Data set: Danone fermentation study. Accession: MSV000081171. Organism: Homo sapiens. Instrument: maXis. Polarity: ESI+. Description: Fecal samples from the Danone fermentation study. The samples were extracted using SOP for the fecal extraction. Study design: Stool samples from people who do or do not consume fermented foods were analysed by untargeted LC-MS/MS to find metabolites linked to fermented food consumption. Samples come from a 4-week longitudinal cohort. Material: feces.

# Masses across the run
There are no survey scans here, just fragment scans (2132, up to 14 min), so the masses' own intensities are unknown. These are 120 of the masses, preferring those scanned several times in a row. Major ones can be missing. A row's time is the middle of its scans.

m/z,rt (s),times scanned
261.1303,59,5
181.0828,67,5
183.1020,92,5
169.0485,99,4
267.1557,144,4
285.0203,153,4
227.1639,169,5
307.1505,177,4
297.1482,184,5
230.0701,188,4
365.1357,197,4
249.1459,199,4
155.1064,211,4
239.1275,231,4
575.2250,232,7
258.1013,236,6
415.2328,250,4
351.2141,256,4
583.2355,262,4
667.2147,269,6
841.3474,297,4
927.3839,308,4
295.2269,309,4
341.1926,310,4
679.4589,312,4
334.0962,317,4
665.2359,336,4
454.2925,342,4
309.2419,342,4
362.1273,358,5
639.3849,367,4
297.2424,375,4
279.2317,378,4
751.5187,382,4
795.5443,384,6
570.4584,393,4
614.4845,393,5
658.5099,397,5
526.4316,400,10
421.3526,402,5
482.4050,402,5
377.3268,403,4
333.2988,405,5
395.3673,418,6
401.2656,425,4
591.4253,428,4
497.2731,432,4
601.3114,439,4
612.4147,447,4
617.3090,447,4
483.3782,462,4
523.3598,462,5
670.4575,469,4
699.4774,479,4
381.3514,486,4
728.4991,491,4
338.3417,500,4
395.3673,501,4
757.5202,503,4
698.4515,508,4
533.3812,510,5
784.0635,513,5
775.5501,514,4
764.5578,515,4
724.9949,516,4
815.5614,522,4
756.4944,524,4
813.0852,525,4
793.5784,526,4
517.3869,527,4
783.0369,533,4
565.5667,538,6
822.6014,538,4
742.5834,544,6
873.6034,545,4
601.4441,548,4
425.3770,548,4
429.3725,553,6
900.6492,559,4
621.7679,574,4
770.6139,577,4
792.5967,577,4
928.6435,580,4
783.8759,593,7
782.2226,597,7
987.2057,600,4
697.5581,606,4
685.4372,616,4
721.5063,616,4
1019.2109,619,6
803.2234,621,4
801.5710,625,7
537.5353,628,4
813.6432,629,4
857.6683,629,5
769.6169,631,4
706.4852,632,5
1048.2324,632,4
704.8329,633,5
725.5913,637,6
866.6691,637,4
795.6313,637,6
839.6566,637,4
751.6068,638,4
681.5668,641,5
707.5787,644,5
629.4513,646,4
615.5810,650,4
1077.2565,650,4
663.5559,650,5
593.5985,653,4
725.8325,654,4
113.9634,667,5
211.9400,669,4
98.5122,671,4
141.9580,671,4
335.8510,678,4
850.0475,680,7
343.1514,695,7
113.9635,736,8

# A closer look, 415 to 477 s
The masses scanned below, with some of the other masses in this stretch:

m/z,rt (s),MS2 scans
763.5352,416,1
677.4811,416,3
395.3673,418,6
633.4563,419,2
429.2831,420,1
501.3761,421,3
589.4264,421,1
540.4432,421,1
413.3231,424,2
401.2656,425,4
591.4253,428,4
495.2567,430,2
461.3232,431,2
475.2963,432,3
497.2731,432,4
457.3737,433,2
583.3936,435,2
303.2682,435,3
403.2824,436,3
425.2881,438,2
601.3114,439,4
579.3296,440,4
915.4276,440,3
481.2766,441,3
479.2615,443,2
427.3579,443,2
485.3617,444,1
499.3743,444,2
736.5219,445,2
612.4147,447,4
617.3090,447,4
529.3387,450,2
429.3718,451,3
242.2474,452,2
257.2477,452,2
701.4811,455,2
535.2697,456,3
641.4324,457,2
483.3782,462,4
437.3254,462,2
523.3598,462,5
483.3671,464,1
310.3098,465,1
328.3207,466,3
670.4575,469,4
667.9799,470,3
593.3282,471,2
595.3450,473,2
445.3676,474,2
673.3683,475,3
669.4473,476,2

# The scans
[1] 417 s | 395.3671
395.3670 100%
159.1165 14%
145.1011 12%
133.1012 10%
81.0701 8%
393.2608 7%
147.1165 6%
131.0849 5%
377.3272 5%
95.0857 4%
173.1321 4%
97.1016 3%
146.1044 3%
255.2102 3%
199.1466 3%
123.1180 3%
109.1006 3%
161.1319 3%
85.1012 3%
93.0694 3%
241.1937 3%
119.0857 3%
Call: Ion formula probably C29H47+. Estimated probability 0.88.
Annotated peaks: m/z 395.3670 C29H47+ (precursor); m/z 255.2102 C19H27+ loss of C10H20; m/z 241.1937 C18H25+ loss of C11H22; m/z 173.1321 C13H17+; m/z 161.1319 C12H17+; m/z 159.1165 C12H15+; m/z 147.1165 C11H15+; m/z 145.1011 C11H13+; m/z 133.1012 C10H13+; m/z 131.0849 C10H11+; m/z 119.0857 C9H11+; m/z 109.1006 C8H13+; m/z 97.1016 C7H13+; m/z 95.0857 C7H11+; m/z 93.0694 C7H9+; m/z 85.1012 C6H13+; m/z 81.0701 C6H9+
Ranked candidates: Ikshusterol, CCC(CCC(C)C1CCC2C3C(O)C=C4CC(O)CCC4(C)C3CCC12C)C(C)C as [M+H-2H2O]+: 0.19; Stigmast-4-ene-3,6-diol, CCC(CCC(C)C1CCC2C3CC(O)C4=CC(O)CCC4(C)C3CCC12C)C(C)C as [M+H-2H2O]+: 0.04; CCC(CCC(C)C1CCC2C3C=CC4=CC=CCC4(C)C3CCC12C)C(C)C as [M+H]+: 0.04; not listed: 0.73

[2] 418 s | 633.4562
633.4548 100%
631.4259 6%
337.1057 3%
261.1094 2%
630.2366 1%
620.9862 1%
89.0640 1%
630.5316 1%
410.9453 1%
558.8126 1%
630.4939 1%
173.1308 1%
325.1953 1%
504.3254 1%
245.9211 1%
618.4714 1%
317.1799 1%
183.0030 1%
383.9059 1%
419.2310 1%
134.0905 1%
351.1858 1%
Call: Ion formula probably C32H66NaO10+. Another ion of the same compound would help confirm this.

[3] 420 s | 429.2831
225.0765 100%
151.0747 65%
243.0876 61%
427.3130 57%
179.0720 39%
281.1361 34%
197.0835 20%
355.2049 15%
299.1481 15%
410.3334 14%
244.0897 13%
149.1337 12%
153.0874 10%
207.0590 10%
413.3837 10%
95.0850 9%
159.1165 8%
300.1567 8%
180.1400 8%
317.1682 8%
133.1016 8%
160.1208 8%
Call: Composition C23H41O7+; not identified further. This scan alone may not settle the call.

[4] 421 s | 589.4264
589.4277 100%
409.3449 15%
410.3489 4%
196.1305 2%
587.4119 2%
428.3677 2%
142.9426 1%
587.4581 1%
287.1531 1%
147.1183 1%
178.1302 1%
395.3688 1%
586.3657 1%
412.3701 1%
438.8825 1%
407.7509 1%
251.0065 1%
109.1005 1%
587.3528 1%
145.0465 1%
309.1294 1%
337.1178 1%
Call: Ion formula probably C39H57O4+. This scan alone may not settle the call. Estimated probability 0.79.
Annotated peaks: m/z 589.4277 C39H57O4+ (precursor); m/z 409.3449 C29H45O+ loss of C10H12O3; m/z 395.3688 C29H47+ loss of C10H10O4; m/z 109.1005 C8H13+

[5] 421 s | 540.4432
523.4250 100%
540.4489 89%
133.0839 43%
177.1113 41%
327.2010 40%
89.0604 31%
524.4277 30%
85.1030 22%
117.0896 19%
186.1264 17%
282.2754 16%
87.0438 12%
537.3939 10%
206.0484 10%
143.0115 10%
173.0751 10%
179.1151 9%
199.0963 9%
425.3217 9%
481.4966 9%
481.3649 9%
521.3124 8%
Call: Ion formula probably C28H62NO8+. This scan alone may not settle the call.

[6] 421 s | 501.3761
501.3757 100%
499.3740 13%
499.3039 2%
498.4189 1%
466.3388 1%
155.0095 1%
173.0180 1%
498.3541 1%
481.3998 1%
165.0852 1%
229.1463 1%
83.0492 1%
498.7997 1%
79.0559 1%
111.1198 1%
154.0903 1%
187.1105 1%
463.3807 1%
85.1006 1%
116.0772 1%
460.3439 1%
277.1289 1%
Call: Ion formula probably C26H54NaO7+. Another ion of the same compound would help confirm this.

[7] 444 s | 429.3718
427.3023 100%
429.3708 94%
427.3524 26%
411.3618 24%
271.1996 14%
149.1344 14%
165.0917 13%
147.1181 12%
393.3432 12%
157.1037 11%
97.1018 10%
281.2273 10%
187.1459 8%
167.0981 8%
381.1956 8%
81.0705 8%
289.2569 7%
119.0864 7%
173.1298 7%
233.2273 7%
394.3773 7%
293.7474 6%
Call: Ion formula probably C29H49O2+.

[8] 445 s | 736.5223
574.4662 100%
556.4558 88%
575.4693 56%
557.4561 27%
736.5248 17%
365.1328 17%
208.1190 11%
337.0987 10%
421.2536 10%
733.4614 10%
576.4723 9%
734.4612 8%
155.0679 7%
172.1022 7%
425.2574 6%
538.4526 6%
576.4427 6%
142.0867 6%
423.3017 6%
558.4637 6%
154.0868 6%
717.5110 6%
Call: Losses from the precursor: C6H10O5 to 574.4662, C6H12O6 to 556.4558. Small ions: 154.0868 C8H12NO2+, 142.0867 C7H12NO2+.

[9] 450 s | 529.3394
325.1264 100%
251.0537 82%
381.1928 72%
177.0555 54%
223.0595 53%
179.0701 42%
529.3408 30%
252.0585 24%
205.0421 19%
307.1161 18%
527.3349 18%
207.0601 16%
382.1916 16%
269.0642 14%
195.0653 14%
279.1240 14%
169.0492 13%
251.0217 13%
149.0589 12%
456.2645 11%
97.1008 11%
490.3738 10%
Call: Ion formula probably C28H49O9+.

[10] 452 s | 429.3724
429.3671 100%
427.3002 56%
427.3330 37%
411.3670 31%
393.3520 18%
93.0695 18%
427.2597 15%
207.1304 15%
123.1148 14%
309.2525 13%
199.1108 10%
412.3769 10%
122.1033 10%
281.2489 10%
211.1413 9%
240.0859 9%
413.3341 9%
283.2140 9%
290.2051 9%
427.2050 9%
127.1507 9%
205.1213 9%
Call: Losses from the precursor: 2 H2O to 393.3520. Small ions: 93.0695 C7H9+.

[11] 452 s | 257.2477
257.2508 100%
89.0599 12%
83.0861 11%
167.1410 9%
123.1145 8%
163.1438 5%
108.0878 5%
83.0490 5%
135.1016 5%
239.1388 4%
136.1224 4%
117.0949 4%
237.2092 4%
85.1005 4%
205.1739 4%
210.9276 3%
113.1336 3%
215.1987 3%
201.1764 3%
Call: Small ions: 89.0599 C4H9O2+, 85.1005 C6H13+, 83.0861 C6H11+.

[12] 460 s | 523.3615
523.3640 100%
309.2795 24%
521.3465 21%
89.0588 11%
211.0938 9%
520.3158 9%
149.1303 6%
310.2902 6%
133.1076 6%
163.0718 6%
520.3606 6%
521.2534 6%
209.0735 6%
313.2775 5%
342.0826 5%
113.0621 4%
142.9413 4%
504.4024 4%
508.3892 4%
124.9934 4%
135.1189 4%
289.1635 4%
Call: Small ions: 89.0588 C4H9O2+.

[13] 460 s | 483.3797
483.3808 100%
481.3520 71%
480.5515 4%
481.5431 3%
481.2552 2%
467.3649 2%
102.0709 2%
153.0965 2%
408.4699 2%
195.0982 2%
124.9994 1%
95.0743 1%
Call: Ion formula probably C30H52NaO3+. This scan alone may not settle the call.

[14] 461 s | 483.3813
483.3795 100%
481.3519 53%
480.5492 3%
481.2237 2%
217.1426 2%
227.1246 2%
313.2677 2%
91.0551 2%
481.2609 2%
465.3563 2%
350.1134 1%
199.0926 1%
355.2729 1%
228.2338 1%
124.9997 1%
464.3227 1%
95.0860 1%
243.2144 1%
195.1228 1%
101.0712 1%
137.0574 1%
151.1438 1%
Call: Ion formula probably C30H52NaO3+. This scan alone may not settle the call.

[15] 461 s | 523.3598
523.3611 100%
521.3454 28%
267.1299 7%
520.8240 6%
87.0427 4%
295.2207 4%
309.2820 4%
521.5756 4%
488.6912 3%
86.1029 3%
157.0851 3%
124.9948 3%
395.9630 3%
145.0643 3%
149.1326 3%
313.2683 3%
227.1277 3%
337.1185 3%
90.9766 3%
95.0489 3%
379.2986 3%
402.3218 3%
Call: Ion formula probably C30H51O7+. This scan alone may not settle the call.

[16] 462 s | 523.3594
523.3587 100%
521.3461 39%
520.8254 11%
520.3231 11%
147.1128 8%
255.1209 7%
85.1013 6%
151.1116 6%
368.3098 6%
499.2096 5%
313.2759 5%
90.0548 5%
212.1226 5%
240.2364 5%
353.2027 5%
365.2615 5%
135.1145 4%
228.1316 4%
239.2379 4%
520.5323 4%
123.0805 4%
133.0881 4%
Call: Ion formula probably C30H51O7+. This scan alone may not settle the call.

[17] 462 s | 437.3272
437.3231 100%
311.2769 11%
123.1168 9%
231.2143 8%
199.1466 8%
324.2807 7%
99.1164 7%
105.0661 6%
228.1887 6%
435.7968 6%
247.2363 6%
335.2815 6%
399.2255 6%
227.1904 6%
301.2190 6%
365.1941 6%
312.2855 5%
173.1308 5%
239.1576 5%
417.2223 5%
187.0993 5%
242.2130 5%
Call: Ion formula probably C26H45O5+. This scan alone may not settle the call.

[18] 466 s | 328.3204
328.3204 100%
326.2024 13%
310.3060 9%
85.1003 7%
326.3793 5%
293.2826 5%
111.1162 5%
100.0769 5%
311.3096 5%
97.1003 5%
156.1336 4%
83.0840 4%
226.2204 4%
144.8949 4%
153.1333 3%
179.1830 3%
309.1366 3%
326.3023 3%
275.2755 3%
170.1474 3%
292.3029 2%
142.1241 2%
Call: Composition C20H42NO2+; not identified further.

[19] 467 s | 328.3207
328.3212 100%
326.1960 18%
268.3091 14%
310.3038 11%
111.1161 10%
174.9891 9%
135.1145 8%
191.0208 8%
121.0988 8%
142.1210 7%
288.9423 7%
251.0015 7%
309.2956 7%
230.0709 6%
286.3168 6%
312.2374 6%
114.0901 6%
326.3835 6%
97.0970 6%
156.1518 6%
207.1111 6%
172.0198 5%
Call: Ion formula probably C20H42NO2+.

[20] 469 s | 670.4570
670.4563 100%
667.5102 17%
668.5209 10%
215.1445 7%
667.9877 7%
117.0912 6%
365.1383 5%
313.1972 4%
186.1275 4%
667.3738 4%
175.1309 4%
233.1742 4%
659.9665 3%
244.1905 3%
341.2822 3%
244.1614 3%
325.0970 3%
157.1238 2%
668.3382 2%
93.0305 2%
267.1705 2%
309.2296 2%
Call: Small ions: 117.0912 C6H13O2+.

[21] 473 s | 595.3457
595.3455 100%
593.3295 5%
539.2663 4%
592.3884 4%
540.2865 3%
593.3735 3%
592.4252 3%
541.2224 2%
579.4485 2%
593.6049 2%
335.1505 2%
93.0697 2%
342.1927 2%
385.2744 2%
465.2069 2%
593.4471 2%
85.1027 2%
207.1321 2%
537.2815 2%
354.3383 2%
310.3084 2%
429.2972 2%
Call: Ion formula probably C30H52NaO10+. Another ion of the same compound would help confirm this.

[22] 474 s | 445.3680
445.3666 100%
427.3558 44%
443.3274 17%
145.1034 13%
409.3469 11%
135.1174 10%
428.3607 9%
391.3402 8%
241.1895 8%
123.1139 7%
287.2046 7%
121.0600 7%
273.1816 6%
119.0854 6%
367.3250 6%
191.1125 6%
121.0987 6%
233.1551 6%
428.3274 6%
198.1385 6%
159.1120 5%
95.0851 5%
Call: Composition C29H49O3+; not identified further.

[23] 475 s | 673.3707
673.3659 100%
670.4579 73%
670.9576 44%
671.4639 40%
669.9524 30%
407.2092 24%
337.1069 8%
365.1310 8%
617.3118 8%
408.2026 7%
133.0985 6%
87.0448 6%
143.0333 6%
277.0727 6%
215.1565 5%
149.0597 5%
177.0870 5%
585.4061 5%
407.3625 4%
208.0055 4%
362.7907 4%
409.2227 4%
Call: Ion formula probably C39H54NaO8+. Another ion of the same compound would help confirm this. Some main peaks are unassigned, so the spectrum may be mixed.

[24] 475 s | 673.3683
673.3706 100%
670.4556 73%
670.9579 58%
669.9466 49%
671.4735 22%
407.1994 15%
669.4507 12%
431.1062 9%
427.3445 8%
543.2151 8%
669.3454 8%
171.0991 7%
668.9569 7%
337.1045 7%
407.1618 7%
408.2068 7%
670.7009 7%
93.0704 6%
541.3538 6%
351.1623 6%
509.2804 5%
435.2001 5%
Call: Ion formula probably C39H54NaO8+. Another ion of the same compound would help confirm this. Some main peaks are unassigned, so the spectrum may be mixed.

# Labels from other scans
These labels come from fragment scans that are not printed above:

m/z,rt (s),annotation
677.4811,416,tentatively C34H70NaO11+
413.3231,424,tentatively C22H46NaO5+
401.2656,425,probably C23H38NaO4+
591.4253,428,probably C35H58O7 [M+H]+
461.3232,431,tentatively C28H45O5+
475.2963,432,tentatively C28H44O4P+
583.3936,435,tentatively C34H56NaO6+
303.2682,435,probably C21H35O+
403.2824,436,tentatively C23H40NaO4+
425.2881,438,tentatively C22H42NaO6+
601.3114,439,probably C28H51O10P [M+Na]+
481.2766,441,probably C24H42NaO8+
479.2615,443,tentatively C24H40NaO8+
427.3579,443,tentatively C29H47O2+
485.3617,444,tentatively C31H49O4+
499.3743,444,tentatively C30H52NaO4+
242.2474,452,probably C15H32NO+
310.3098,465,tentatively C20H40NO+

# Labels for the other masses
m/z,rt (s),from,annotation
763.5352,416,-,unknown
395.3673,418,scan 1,tentatively C29H47+
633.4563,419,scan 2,tentatively C32H66NaO10+
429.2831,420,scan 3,probably C23H41O7+
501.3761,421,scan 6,tentatively C26H54NaO7+
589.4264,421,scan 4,tentatively C39H57O4+
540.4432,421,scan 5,tentatively C28H62NO8+
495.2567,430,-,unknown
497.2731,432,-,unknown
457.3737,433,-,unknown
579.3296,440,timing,probably [M+H]+ of the molecule that gives 601.3114 (C28H51O10P)
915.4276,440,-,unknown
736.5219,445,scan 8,unknown
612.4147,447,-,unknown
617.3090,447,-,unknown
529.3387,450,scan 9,tentatively C28H49O9+
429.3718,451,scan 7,tentatively C29H49O2+
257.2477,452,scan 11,unknown
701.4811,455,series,"probably a PEG-type polymer or detergent, one of a series 44.026 Da apart in neutral mass"
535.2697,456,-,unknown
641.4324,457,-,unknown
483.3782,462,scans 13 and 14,tentatively C30H52NaO3+
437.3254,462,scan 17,tentatively C26H45O5+
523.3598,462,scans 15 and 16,tentatively C30H51O7+
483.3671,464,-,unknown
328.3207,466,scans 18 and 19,probably C20H42NO2+
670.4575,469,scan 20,unknown
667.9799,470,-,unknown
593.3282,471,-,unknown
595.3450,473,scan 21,tentatively C30H52NaO10+
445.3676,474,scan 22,probably C29H49O3+
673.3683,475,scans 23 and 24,tentatively C39H54NaO8+ (the spectrum may be mixed)
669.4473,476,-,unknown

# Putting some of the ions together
- At 439 s, 2 masses probably come from one molecule, C28H51O10P: 601.3114 [M+Na]+ and 579.3296 [M+H]+.